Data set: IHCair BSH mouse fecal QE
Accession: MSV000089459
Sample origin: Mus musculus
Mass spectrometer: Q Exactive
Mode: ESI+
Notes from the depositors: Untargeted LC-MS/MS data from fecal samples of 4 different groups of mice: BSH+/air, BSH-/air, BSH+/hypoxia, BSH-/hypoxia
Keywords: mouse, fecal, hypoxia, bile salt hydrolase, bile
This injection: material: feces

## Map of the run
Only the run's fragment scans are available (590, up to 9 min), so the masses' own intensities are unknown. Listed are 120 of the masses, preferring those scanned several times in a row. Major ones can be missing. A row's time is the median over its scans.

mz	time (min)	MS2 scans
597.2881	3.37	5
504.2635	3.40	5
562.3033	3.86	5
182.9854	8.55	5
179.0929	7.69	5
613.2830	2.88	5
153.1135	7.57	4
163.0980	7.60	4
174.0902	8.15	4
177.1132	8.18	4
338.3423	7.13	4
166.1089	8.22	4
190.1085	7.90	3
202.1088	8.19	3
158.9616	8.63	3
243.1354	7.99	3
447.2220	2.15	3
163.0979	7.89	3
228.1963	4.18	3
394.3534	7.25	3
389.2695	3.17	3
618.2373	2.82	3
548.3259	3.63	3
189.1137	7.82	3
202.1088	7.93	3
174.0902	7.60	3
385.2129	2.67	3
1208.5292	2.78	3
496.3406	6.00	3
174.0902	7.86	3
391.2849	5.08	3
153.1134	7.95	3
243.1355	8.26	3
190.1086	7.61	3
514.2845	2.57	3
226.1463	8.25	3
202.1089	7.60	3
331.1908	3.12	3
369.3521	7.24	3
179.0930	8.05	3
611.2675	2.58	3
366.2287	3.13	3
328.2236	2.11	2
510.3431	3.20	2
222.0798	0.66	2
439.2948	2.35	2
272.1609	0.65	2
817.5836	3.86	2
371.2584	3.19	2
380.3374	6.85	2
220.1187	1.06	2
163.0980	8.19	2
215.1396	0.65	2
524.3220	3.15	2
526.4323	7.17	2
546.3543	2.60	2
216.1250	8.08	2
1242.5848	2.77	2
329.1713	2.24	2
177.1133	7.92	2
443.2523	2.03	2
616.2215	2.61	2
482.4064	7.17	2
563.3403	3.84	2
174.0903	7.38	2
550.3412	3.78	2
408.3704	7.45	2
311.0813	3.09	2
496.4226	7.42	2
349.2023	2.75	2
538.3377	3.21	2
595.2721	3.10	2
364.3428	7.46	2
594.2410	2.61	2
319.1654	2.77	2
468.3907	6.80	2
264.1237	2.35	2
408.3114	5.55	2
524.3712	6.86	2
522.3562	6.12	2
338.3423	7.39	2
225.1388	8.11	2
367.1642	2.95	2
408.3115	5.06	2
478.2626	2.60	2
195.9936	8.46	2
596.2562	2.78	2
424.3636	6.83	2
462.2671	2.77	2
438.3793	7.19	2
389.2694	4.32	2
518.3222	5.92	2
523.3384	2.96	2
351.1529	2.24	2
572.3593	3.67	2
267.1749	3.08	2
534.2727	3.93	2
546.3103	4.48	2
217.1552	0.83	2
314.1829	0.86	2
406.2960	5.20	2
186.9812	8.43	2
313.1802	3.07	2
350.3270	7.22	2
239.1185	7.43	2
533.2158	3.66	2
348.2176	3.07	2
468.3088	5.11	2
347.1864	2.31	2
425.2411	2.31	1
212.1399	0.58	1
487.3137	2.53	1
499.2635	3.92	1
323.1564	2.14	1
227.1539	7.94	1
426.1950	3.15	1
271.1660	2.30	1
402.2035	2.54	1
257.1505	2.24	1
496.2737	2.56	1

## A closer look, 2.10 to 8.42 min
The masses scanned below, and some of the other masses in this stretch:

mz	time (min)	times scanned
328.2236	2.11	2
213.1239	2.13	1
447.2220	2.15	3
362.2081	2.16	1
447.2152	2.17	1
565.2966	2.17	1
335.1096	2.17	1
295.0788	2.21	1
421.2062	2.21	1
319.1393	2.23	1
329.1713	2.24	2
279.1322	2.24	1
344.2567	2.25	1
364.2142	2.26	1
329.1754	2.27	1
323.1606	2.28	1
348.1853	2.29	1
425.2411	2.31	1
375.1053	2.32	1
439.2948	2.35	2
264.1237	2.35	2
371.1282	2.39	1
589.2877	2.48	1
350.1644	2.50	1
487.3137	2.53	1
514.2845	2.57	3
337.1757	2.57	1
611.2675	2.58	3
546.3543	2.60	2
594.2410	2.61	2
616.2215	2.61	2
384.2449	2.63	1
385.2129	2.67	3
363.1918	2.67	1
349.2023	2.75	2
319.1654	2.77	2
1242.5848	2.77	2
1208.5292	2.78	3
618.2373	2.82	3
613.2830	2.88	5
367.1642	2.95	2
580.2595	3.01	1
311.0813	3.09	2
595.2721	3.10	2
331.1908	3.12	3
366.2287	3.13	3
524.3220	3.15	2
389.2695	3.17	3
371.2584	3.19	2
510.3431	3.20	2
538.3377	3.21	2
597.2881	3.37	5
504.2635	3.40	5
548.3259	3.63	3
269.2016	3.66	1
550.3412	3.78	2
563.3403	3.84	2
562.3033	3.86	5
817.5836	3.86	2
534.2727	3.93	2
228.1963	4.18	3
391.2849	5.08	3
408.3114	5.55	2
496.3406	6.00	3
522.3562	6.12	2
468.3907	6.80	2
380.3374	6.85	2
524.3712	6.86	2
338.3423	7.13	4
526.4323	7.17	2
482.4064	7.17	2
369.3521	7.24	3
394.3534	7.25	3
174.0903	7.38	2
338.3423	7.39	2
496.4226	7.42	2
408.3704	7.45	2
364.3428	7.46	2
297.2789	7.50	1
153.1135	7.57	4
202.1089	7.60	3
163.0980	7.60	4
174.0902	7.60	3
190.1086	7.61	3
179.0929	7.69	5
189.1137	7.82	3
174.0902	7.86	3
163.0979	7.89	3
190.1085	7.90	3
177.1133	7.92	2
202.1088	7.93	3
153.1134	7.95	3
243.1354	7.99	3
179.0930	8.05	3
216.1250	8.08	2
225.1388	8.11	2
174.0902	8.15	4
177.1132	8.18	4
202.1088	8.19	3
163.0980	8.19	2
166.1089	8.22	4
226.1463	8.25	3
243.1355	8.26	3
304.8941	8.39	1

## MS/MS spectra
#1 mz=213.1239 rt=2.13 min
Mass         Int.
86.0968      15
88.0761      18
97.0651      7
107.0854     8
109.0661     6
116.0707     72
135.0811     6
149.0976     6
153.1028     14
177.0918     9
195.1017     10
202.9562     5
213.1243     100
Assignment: Tentatively Pro-Pro, O=C(O)C1CCCN1C(=O)C1CCCN1 or a related isomer (C10H16N2O3, [M+H]+). Likely class: Carboxylic acids and derivatives.
Fragment ions:
  86.0968: C5H12N+
  88.0761: C4H10NO+
  97.0651: C6H9O+
  107.0854: C8H11+
  116.0707: C5H10NO2+ (loss of C5H7NO)
  135.0811: C9H11O+ (loss of CH6N2O2)
  153.1028: C8H13N2O+ (loss of C2H4O2)
  213.1243: C10H17N2O3+ precursor

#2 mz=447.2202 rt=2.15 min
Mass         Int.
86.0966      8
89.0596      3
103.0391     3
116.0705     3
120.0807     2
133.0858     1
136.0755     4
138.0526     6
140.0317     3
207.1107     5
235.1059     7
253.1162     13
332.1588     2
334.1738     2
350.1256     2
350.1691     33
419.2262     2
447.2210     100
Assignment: Appears at about the same time as scan 1, and the two masses fit one molecule, C10H16N2O3, as [M+H]+ there and [2M+Na]+ here. The ion is then C20H32N4NaO6+.
Fragment ions:
  86.0966: C5H12N+
  89.0596: C4H9O2+
  103.0391: C4H7O3+
  116.0705: C5H10NO2+
  120.0807: C8H10N+
  133.0858: C6H13O3+
  136.0755: C8H10NO+
  138.0526: C5H9NNaO2+
  140.0317: C4H7NNaO3+
  207.1107: C9H16N2NaO2+
  235.1059: C10H16N2NaO3+
  253.1162: C10H18N2NaO4+
  332.1588: C15H23N3NaO4+
  334.1738: C15H25N3NaO4+
  350.1691: C15H25N3NaO5+ (loss of C5H7NO)
  419.2262: C19H32N4NaO5+ (loss of CO)
  447.2210: C20H32N4NaO6+ precursor

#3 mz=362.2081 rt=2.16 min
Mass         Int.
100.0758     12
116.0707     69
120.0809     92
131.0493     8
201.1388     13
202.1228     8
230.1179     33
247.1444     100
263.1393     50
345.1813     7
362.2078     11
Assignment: Tentatively Val-Phe-Pro, CC(C)C(N)C(=O)NC(Cc1ccccc1)C(=O)N1CCCC1C(=O)O or a related isomer (C19H27N3O4, [M+H]+).
Fragment ions:
  100.0758: C5H10NO+
  116.0707: C5H10NO2+
  120.0809: C8H10N+
  131.0493: C9H7O+
  201.1388: C13H17N2+
  202.1228: C13H16NO+
  230.1179: C14H16NO2+
  247.1444: C14H19N2O2+
  263.1393: C14H19N2O3+ (loss of C5H9NO)
  345.1813: C19H25N2O4+ (loss of NH3)
  362.2078: C19H28N3O4+ precursor

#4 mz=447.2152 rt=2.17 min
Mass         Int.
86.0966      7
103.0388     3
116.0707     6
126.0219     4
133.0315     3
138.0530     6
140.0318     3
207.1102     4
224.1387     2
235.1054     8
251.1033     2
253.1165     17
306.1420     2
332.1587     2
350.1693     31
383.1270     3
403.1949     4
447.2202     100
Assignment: Fragments with one fitting formula: 116.0707 C5H10NO2+, 103.0388 C4H7O3+, 86.0966 C5H12N+. Often a marker: 86.0966 (leucine or isoleucine immonium); isomers are possible.

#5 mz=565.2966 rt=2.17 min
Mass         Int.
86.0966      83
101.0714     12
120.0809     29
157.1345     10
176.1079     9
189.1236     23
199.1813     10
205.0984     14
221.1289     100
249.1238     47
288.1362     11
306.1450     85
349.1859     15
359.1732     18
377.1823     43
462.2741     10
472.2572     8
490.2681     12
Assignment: Likely formula C26H40N6O8 ([M+H]+, ion C26H41N6O8+).
Fragment ions:
  86.0966: C5H12N+
  101.0714: C4H9N2O+
  120.0809: C8H10N+
  157.1345: C8H17N2O+
  176.1079: C11H14NO+
  189.1236: C8H17N2O3+
  199.1813: C11H23N2O+
  221.1289: C12H17N2O2+
  249.1238: C13H17N2O3+
  306.1450: C15H20N3O4+
  349.1859: C16H29O8+
  377.1823: C18H25N4O5+
  472.2572: C24H34N5O5+ (loss of C2H7NO3)

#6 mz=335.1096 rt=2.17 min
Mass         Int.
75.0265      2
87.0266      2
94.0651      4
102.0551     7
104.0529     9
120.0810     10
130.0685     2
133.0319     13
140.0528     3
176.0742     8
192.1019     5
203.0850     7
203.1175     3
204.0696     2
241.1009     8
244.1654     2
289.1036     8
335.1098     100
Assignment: Mass differences fit CH2O2 to 289.1036. Formula candidates: C13H23N2O4S2+, score 0.83. Top candidate: [M+H]+ of C13H22N2O4S2. Assuming C13H23N2O4S2+: assigned ions: 289.1036 C12H21N2O2S2+, 241.1009 C11H17N2O2S+, 204.0696 C8H14NO3S+, 203.1175 C12H15N2O+, 203.0850 C8H15N2O2S+, 192.1019 C11H14NO2+, 176.0742 C7H14NO2S+, 140.0528 C7H10NS+, 133.0319 C5H9O2S+, 130.0685 C6H12NS+, 120.0810 C8H10N+, 104.0529 C4H10NS+, 102.0551 C4H8NO2+, 94.0651 C6H8N+, 87.0266 C4H7S+, 75.0265 C3H7S+.

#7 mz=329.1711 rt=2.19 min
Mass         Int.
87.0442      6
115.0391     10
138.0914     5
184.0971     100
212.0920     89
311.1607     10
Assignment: Likely formula C15H24N2O6 ([M+H]+, ion C15H25N2O6+).
Possible structures for C15H24N2O6 [M+H]+ (probability):
  CC(C)C(NC(=O)C1CCCN1C(=O)CCCC(=O)O)C(=O)O (in silico) (0.21)
  none of these (0.79)
Fragment ions:
  87.0442: C4H7O2+
  115.0391: C5H7O3+
  138.0914: C8H12NO+
  184.0971: C9H14NO3+
  212.0920: C10H14NO4+
  311.1607: C15H23N2O5+ (loss of H2O)

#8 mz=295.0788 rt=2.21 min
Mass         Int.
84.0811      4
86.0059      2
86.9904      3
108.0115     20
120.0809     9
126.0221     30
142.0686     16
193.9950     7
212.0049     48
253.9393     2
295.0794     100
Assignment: Tentatively CCC(C)C1=NC(C(=O)NCCS(=O)(=O)O)CS1 (C10H18N2O4S2, [M+H]+).
Possible structures for C10H18N2O4S2 [M+H]+ (probability):
  CCC(C)C1=NC(C(=O)NCCS(=O)(=O)O)CS1 (0.50)
  none of these (0.50)
Fragment ions:
  84.0811: C5H10N+
  86.0059: C3H4NS+
  86.9904: C3H3OS+
  108.0115: C2H6NO2S+
  120.0809: C8H10N+
  126.0221: C2H8NO3S+
  142.0686: C7H12NS+
  193.9950: C5H8NO3S2+
  212.0049: C5H10NO4S2+ (loss of C5H9N)
  295.0794: C10H19N2O4S2+ precursor

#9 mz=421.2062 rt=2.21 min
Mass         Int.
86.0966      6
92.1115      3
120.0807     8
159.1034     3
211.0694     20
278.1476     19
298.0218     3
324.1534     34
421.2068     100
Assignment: Likely formula C18H30N4O6 ([M+Na]+, ion C18H30N4NaO6+). This ion alone may not settle the call.
Fragment ions:
  86.0966: C5H12N+
  120.0807: C8H10N+
  211.0694: C7H12N2NaO4+
  278.1476: C12H21N3NaO3+
  324.1534: C13H23N3NaO5+ (loss of C5H7NO)
  421.2068: C18H30N4NaO6+ precursor

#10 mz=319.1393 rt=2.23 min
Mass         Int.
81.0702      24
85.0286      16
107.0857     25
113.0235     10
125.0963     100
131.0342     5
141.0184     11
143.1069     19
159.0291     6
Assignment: Composition C14H23O8+; not identified further.
Fragment ions:
  81.0702: C6H9+
  85.0286: C4H5O2+
  107.0857: C8H11+
  113.0235: C5H5O3+
  125.0963: C8H13O+
  131.0342: C5H7O4+
  141.0184: C6H5O4+
  143.1069: C8H15O2+
  159.0291: C6H7O5+

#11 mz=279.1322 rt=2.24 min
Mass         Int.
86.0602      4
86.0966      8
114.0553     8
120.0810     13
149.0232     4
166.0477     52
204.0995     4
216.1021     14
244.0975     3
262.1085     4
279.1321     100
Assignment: Likely formula C12H20N2O4 ([M+Na]+, ion C12H20N2NaO4+). Likely class: Carboxylic acids and derivatives. This ion alone may not settle the call.
Fragment ions:
  86.0602: C4H8NO+
  86.0966: C5H12N+
  114.0553: C5H8NO2+
  120.0810: C8H10N+
  149.0232: C8H5O3+
  166.0477: C6H9NNaO3+
  204.0995: C10H15NNaO2+ (loss of C2H5NO2)
  279.1321: C12H20N2NaO4+ precursor

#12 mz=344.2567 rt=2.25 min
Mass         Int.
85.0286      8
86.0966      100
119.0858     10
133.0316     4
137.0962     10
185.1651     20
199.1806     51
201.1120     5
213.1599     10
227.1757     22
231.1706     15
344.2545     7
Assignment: Likely formula C17H33N3O4 ([M+H]+, ion C17H34N3O4+).
Possible structures for C17H33N3O4 [M+H]+ (probability):
  Ile-Ile-Val, CCC(C)C(N)C(=O)NC(C(=O)NC(C(=O)O)C(C)C)C(C)CC (0.18)
  Leu-Ile-Val, CCC(C)C(NC(=O)C(N)CC(C)C)C(=O)NC(C(=O)O)C(C)C (0.07)
  Ile-Leu-Val, CCC(C)C(N)C(=O)NC(CC(C)C)C(=O)NC(C(=O)O)C(C)C (0.07)
  Leu-Leu-Val, CC(C)CC(N)C(=O)NC(CC(C)C)C(=O)NC(C(=O)O)C(C)C (0.05)
  none of these (0.63)
Fragment ions:
  85.0286: C4H5O2+
  86.0966: C5H12N+
  119.0858: C9H11+
  137.0962: C9H13O+
  185.1651: C10H21N2O+
  199.1806: C11H23N2O+
  201.1120: C10H17O4+
  213.1599: C11H21N2O2+
  227.1757: C12H23N2O2+
  231.1706: C11H23N2O3+
  344.2545: C17H34N3O4+ precursor

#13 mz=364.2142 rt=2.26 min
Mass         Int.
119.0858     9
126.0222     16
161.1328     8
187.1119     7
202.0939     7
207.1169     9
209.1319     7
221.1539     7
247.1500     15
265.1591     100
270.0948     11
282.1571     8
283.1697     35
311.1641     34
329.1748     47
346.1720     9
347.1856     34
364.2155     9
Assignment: Fragments with one fitting formula: 161.1328 C12H17+, 119.0858 C9H11+.

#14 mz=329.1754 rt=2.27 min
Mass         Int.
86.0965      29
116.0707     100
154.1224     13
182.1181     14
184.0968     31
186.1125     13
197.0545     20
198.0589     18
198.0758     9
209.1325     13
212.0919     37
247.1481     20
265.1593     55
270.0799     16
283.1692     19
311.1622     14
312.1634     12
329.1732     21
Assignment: Mass differences fit CH2O2 to 283.1692, CH2O2 + H2O to 265.1593. Fragments with one fitting formula: 116.0707 C5H10NO2+, 86.0965 C5H12N+. Often a marker: 86.0965 (leucine or isoleucine immonium); isomers are possible.

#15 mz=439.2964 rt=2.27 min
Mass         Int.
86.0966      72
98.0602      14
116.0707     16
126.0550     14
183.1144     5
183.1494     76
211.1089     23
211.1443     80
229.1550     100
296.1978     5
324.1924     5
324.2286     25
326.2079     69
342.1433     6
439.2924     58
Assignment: Fragments with one fitting formula: 126.0550 C6H8NO2+, 116.0707 C5H10NO2+, 98.0602 C5H8NO+, 86.0966 C5H12N+. Often a marker: 86.0966 (leucine or isoleucine immonium); isomers are possible. Formula candidates: C27H39N2O3+, score 0.45.

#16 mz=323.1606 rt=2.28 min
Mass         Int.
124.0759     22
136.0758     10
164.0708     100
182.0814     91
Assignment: Tentative composition C16H23N2O5+.
Fragment ions:
  124.0759: C7H10NO+
  136.0758: C8H10NO+
  164.0708: C9H10NO2+
  182.0814: C9H12NO3+

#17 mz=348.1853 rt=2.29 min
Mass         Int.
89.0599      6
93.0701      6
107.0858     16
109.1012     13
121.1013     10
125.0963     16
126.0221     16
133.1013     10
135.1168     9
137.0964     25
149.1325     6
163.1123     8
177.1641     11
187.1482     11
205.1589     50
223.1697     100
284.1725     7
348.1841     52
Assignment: Likely formula C16H29NO5S ([M+H]+, ion C16H30NO5S+).
Fragment ions:
  89.0599: C4H9O2+
  93.0701: C7H9+
  107.0858: C8H11+
  109.1012: C8H13+
  121.1013: C9H13+
  125.0963: C8H13O+
  126.0221: C2H8NO3S+
  133.1013: C10H13+
  135.1168: C10H15+
  137.0964: C9H13O+
  149.1325: C11H17+
  163.1123: C11H15O+
  177.1641: C13H21+
  187.1482: C14H19+
  205.1589: C14H21O+
  223.1697: C14H23O2+
  348.1841: C16H30NO5S+ precursor

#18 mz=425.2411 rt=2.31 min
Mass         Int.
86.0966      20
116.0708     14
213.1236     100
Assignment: Tentative composition C20H33N4O6+.
Fragment ions:
  86.0966: C5H12N+
  116.0708: C5H10NO2+
  213.1236: C10H17N2O3+

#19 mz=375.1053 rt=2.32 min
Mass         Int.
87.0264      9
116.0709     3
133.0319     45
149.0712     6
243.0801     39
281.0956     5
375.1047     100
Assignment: Fragments with one fitting formula: 116.0709 C5H10NO2+. Formula candidates: C15H23N2O5S2+, score 0.45.

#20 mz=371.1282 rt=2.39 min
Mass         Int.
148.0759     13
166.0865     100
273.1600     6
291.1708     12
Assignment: Mass differences fit SO3 to 291.1708. Formula candidates: C16H23N2O6S+, score 0.39.

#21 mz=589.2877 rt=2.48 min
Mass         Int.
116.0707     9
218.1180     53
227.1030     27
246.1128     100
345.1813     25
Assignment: Tentative composition C29H41N4O9+.
Fragment ions:
  116.0707: C5H10NO2+
  218.1180: C13H16NO2+
  227.1030: C10H15N2O4+
  246.1128: C14H16NO3+
  345.1813: C19H25N2O4+

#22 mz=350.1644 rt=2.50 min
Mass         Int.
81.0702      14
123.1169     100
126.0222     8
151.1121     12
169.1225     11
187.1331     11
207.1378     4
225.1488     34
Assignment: Formula candidates: C15H28NO6S+, score 0.77. Top candidate: [M+H]+ of C15H27NO6S. Assuming C15H28NO6S+: assigned ions: 225.1488 C13H21O3+, 207.1378 C13H19O2+, 187.1331 C10H19O3+, 169.1225 C10H17O2+, 151.1121 C10H15O+, 126.0222 C2H8NO3S+, 123.1169 C9H15+, 81.0702 C6H9+.

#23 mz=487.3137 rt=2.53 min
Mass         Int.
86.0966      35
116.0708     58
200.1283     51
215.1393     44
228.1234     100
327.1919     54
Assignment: Fragments with one fitting formula: 116.0708 C5H10NO2+, 86.0966 C5H12N+. Often a marker: 86.0966 (leucine or isoleucine immonium); isomers are possible. Formula candidates: C23H43N4O7+, score 0.20.

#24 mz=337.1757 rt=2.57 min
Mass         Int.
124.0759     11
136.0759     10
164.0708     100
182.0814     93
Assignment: Tentative composition C17H25N2O5+. This ion alone may not settle the call.
Fragment ions:
  124.0759: C7H10NO+
  136.0759: C8H10NO+
  164.0708: C9H10NO2+
  182.0814: C9H12NO3+

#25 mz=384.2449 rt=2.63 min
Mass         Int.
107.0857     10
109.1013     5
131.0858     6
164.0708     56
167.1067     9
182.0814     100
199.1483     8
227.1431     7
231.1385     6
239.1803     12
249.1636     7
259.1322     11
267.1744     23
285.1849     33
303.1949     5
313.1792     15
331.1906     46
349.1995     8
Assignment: Fragments with one fitting formula: 131.0858 C10H11+, 107.0857 C8H11+.

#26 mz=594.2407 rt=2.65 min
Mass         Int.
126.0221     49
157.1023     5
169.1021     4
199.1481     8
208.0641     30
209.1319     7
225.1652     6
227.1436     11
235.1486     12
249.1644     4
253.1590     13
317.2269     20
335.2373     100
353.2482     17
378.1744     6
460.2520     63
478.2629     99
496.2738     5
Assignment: Likely formula C26H43NO10S2 ([M+H]+, ion C26H44NO10S2+).
Possible structures for C26H43NO10S2 [M+H]+ (probability):
  CC(CCC(=O)NCCS(=O)(=O)O)C1CCC2C3C(OS(=O)(=O)O)CC4CC(=O)CCC4(C)C3CC(O)C12C (in silico) (0.10)
  CC(CCC(=O)NCCS(=O)(=O)O)C1CCC2C3C(=O)CC4CC(OS(=O)(=O)O)CCC4(C)C3CC(O)C12C (in silico) (0.04)
  CC(CCC(=O)NCCS(=O)(=O)O)C1CCC2C3C(O)CC4CC(=O)CCC4(C)C3CC(OS(=O)(=O)O)C12C (in silico) (0.03)
  none of these (0.83)
Fragment ions:
  126.0221: C2H8NO3S+
  157.1023: C12H13+
  169.1021: C13H13+
  199.1481: C15H19+
  208.0641: C7H14NO4S+
  209.1319: C16H17+
  227.1436: C16H19O+
  235.1486: C18H19+
  249.1644: C19H21+
  253.1590: C18H21O+
  317.2269: C24H29+
  335.2373: C24H31O+
  353.2482: C24H33O2+
  378.1744: C20H28NO4S+
  496.2738: C26H42NO6S+ (loss of H2O4S)

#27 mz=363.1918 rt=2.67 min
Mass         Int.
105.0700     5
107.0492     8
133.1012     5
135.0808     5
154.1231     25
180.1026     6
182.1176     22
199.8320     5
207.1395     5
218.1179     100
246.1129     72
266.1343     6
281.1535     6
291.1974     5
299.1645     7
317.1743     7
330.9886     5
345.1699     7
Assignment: Fragments with one fitting formula: 154.1231 C9H16NO+, 133.1012 C10H13+, 107.0492 C7H7O+, 105.0700 C8H9+. Formula candidates: C19H27N2O5+, score 0.48.

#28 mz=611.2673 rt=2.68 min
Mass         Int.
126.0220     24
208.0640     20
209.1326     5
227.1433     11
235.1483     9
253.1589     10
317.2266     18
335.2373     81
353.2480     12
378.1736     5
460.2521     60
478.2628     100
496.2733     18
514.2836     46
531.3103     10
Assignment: Appears at about the same time as scan 26, and the two masses fit one molecule, C26H43NO10S2, as [M+H]+ there and [M+NH4]+ here. The ion is then C26H47N2O10S2+.
Possible structures for C26H43NO10S2 [M+NH4]+ (probability):
  CC(CCC(=O)NCCS(=O)(=O)O)C1CCC2C3C(=O)CC4CC(OS(=O)(=O)O)CCC4(C)C3CC(O)C12C (in silico) (0.06)
  CC(CCC(=O)NCCS(=O)(=O)O)C1CCC2C3C(OS(=O)(=O)O)CC4CC(=O)CCC4(C)C3CC(O)C12C (in silico) (0.04)
  none of these (0.90)
Fragment ions:
  126.0220: C2H8NO3S+
  208.0640: C7H14NO4S+
  227.1433: C16H19O+
  514.2836: C26H44NO7S+ (loss of H3NO3S)
  531.3103: C26H47N2O7S+ (loss of SO3)

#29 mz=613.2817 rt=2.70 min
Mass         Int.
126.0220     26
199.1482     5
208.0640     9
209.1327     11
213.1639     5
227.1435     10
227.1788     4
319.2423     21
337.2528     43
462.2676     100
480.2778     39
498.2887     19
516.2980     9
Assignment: Composition C26H49N2O10S2+; not identified further.

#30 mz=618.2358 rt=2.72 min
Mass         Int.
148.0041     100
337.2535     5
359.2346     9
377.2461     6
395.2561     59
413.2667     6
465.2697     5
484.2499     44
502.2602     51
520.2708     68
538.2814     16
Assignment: Tentatively 3-Sulfocholyltaurine, CC(CCC(=O)NCCS(=O)(=O)O)C1CCC2C3C(O)CC4CC(OS(=O)(=O)O)CCC4(C)C3CC(O)C12C or a related isomer (C26H45NO10S2, [M+Na]+).
Possible structures for C26H45NO10S2 [M+Na]+ (probability):
  3-Sulfocholyltaurine, CC(CCC(=O)NCCS(=O)(=O)O)C1CCC2C3C(O)CC4CC(OS(=O)(=O)O)CCC4(C)C3CC(O)C12C (0.14)
  CC(CCC(=O)NCCS(=O)(=O)O)C1CCC2C3C(OS(=O)(=O)O)CC4CC(O)CCC4(C)C3CC(O)C12C (0.09)
  CC(CCC(=O)NCCS(=O)(=O)O)C1CCC2C3C(OS(=O)(=O)O)C(O)C4CC(O)CCC4(C)C3CCC12C (0.07)
  none of these (0.70)
Fragment ions:
  413.2667: C24H38NaO4+
  484.2499: C25H40O7S+•
  502.2602: C25H42O8S+•
  520.2708: C26H43NNaO6S+ (loss of H2O4S)
  538.2814: C26H45NNaO7S+ (loss of SO3)

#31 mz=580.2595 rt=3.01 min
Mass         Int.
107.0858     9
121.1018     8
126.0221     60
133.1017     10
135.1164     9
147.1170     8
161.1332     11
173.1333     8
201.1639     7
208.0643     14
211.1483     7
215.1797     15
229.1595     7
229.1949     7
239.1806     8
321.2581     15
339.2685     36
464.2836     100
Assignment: Tentatively taurodeoxycholic acid 3-sulfate, CC(CCC(=O)NCCS(=O)(=O)O)C1CCC2C3CCC4CC(OS(=O)(=O)O)CCC4(C)C3CC(O)C12C (C26H45NO9S2, [M+H]+). Likely class: Steroids and steroid derivatives.
Possible structures for C26H45NO9S2 [M+H]+ (probability):
  taurodeoxycholic acid 3-sulfate, CC(CCC(=O)NCCS(=O)(=O)O)C1CCC2C3CCC4CC(OS(=O)(=O)O)CCC4(C)C3CC(O)C12C (0.54)
  Taurochenodeoxycholic acid 7-sulfate, CC(CCC(=O)NCCS(=O)(=O)O)C1CCC2C3C(OS(=O)(=O)O)CC4CC(O)CCC4(C)C3CCC12C (0.04)
  none of these (0.42)
Fragment ions:
  107.0858: C8H11+
  121.1018: C9H13+
  126.0221: C2H8NO3S+
  133.1017: C10H13+
  135.1164: C10H15+
  147.1170: C11H15+
  161.1332: C12H17+
  173.1333: C13H17+
  201.1639: C15H21+
  208.0643: C7H14NO4S+
  211.1483: C16H19+
  215.1797: C16H23+
  229.1595: C16H21O+
  229.1949: C17H25+
  239.1806: C18H23+
  321.2581: C24H33+
  339.2685: C24H35O+

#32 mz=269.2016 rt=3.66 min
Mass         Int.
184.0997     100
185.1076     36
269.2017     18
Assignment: [M+H]+ of C18H24N2, probably 6PPD, CC(C)CC(C)Nc1ccc(Nc2ccccc2)cc1.
Possible structures for C18H24N2 [M+H]+ (probability):
  6PPD, CC(C)CC(C)Nc1ccc(Nc2ccccc2)cc1 (0.82)
  none of these (0.18)
Fragment ions:
  184.0997: C12H12N2+•
  185.1076: C12H13N2+ (loss of C6H12)
  269.2017: C18H25N2+ precursor

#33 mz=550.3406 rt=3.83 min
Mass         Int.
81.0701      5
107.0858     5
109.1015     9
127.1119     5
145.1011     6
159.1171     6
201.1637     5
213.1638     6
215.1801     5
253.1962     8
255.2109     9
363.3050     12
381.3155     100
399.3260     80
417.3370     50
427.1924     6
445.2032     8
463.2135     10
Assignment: Likely formula C27H48O8S ([M+NH4]+, ion C27H52NO8S+).

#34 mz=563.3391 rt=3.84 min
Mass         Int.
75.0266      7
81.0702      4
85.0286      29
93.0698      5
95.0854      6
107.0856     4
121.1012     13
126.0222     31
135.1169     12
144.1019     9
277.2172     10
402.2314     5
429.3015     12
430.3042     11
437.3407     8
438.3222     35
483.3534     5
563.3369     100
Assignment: Likely formula C27H50N2O8S ([M+H]+, ion C27H51N2O8S+). This scan alone may not settle the call.
Possible structures for C27H50N2O8S [M+H]+ (probability):
  C[N+](C)(C)CC(CC(=O)[O-])OC(=O)CCCCCCCC=CCCCCCCCC(=O)NCCS(=O)(=O)O (in silico) (0.14)
  none of these (0.86)
Fragment ions:
  75.0266: C3H7S+
  81.0702: C6H9+
  85.0286: C4H5O2+
  93.0698: C7H9+
  95.0854: C7H11+
  107.0856: C8H11+
  121.1012: C9H13+
  126.0222: C2H8NO3S+
  135.1169: C10H15+
  144.1019: C7H14NO2+
  277.2172: C18H29O2+
  402.2314: C20H36NO5S+
  438.3222: C25H44NO5+
  563.3369: C27H51N2O8S+ precursor

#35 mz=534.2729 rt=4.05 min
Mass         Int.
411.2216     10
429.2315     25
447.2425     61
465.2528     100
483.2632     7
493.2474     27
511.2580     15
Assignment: Formula candidates: C25H44NO9S+, score 0.24.

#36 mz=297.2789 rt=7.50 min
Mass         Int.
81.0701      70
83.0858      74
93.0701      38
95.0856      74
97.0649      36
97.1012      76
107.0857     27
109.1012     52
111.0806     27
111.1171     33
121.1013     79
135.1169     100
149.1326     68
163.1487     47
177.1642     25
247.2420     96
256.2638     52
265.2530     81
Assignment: Likely formula C19H36O2 ([M+H]+, ion C19H37O2+). Likely class: Fatty Acyls.
Fragment ions:
  81.0701: C6H9+
  83.0858: C6H11+
  93.0701: C7H9+
  95.0856: C7H11+
  97.0649: C6H9O+
  97.1012: C7H13+
  107.0857: C8H11+
  109.1012: C8H13+
  111.0806: C7H11O+
  111.1171: C8H15+
  121.1013: C9H13+
  135.1169: C10H15+
  149.1326: C11H17+
  163.1487: C12H19+
  247.2420: C18H31+
  265.2530: C18H33O+ (loss of CH4O)

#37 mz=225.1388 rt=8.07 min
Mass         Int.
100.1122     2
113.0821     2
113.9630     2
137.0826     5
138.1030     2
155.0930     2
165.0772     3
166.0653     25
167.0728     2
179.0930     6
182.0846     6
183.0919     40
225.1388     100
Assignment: Tentative composition C15H17N2+. This spectrum alone may not be enough to confirm it.
Fragment ions:
  166.0653: C12H8N+ (loss of C3H9N)
  182.0846: C12H10N2+•
  183.0919: C12H11N2+ (loss of C3H6)
  225.1388: C15H17N2+ precursor

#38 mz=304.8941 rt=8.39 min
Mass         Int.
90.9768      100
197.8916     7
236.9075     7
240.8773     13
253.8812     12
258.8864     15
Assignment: Likely inorganic or metal-containing ion.

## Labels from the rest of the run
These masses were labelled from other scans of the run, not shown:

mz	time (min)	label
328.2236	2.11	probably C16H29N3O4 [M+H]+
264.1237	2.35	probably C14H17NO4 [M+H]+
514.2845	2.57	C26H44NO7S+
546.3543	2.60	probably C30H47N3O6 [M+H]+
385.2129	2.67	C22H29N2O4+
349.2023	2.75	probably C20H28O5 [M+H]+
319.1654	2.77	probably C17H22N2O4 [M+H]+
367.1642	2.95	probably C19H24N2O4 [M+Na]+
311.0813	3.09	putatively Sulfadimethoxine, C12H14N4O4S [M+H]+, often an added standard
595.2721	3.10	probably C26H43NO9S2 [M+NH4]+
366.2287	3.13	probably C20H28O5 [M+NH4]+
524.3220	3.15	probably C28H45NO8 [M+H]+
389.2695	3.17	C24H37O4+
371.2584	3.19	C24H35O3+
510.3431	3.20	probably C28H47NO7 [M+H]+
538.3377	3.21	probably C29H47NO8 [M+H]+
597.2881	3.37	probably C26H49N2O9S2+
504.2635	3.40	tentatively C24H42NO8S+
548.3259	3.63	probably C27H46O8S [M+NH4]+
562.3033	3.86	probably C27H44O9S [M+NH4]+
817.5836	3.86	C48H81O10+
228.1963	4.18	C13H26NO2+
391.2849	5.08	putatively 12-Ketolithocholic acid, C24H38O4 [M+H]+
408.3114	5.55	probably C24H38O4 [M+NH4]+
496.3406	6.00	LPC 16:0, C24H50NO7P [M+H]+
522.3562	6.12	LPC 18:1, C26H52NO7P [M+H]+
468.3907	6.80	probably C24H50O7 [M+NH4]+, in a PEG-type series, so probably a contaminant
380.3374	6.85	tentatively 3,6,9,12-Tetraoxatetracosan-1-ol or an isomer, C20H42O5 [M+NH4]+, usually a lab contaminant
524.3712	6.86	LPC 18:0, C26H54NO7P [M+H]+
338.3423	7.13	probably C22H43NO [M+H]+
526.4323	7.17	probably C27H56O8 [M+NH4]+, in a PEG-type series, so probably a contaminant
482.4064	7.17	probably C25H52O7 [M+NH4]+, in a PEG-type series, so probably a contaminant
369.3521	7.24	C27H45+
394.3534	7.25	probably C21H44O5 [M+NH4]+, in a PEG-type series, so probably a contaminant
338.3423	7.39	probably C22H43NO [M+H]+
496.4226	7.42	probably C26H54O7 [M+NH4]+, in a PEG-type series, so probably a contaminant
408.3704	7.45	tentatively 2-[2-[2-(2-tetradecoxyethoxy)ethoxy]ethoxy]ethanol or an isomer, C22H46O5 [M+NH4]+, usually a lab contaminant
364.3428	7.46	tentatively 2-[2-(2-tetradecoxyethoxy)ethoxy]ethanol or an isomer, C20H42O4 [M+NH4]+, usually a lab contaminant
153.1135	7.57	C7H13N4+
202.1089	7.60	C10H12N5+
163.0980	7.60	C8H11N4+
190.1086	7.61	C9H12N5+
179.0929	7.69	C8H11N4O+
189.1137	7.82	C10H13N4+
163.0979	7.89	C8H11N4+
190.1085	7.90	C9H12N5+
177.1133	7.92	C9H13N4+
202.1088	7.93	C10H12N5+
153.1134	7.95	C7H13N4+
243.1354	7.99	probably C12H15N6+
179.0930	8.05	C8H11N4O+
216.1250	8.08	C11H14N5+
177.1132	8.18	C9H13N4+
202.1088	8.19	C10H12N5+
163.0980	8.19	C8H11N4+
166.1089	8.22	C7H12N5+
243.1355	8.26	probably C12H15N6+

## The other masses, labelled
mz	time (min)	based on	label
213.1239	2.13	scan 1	tentatively Pro-Pro or an isomer, C10H16N2O3 [M+H]+
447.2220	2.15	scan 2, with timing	probably [2M+Na]+ of the molecule that gives 213.1239 (tentatively Pro-Pro or an isomer)
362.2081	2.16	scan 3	tentatively Val-Phe-Pro or an isomer, C19H27N3O4 [M+H]+
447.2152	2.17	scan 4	unknown
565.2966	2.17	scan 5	probably C26H40N6O8 [M+H]+
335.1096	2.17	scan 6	unknown
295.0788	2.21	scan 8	tentatively CCC(C)C1=NC(C(=O)NCCS(=O)(=O)O)CS1, C10H18N2O4S2 [M+H]+
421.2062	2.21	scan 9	probably C18H30N4O6 [M+Na]+
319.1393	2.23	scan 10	C14H23O8+
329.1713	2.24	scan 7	probably C15H24N2O6 [M+H]+
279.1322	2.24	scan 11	probably C12H20N2O4 [M+Na]+
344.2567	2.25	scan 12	probably C17H33N3O4 [M+H]+
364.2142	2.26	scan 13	unknown
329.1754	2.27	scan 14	unknown
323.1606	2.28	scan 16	tentatively C16H23N2O5+
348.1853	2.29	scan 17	probably C16H29NO5S [M+H]+
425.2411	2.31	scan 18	tentatively C20H33N4O6+
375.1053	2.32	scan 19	unknown
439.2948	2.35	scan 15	unknown
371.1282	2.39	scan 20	unknown
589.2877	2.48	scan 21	tentatively C29H41N4O9+
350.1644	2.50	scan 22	unknown
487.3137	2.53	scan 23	unknown
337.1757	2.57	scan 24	tentatively C17H25N2O5+
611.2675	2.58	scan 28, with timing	probably [M+NH4]+ of the molecule that gives 594.2410 (C26H43NO10S2)
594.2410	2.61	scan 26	probably C26H43NO10S2 [M+H]+
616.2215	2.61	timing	probably [M+Na]+ of the molecule that gives 594.2410 (C26H43NO10S2)
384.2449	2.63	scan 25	unknown
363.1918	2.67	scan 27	unknown
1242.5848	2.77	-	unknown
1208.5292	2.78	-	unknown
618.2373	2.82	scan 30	tentatively 3-Sulfocholyltaurine or an isomer, C26H45NO10S2 [M+Na]+
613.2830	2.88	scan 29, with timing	probably [M+NH4]+ of the molecule that gives 618.2373 (tentatively 3-Sulfocholyltaurine or an isomer)
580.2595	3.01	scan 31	tentatively taurodeoxycholic acid 3-sulfate, C26H45NO9S2 [M+H]+
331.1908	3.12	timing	probably [M+H-H2O]+ of the molecule that gives 366.2287 (C20H28O5)
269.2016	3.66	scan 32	likely 6PPD, C18H24N2 [M+H]+, usually a lab contaminant
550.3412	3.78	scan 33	probably C27H48O8S [M+NH4]+
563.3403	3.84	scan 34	probably C27H50N2O8S [M+H]+
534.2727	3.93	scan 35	unknown
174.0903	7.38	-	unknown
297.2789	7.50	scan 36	probably C19H36O2 [M+H]+
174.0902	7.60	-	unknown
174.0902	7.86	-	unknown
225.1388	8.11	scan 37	tentatively C15H17N2+
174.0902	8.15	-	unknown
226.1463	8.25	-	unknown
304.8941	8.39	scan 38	probably an inorganic or metal-containing ion

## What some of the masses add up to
- At 2.13 min, 2 masses probably come from one molecule, tentatively Pro-Pro or an isomer (C10H16N2O3): 213.1239 [M+H]+ and 447.2220 [2M+Na]+.
- At 2.61 min, 3 masses probably come from one molecule, C26H43NO10S2: 594.2410 [M+H]+, 616.2215 [M+Na]+ and 611.2675 [M+NH4]+.
- At 2.82 min, 2 masses probably come from one molecule, tentatively 3-Sulfocholyltaurine or an isomer (C26H45NO10S2): 618.2373 [M+Na]+ and 613.2830 [M+NH4]+.
- At 3.13 min, 2 masses probably come from one molecule, C20H28O5: 366.2287 [M+NH4]+ and 331.1908 [M+H-H2O]+.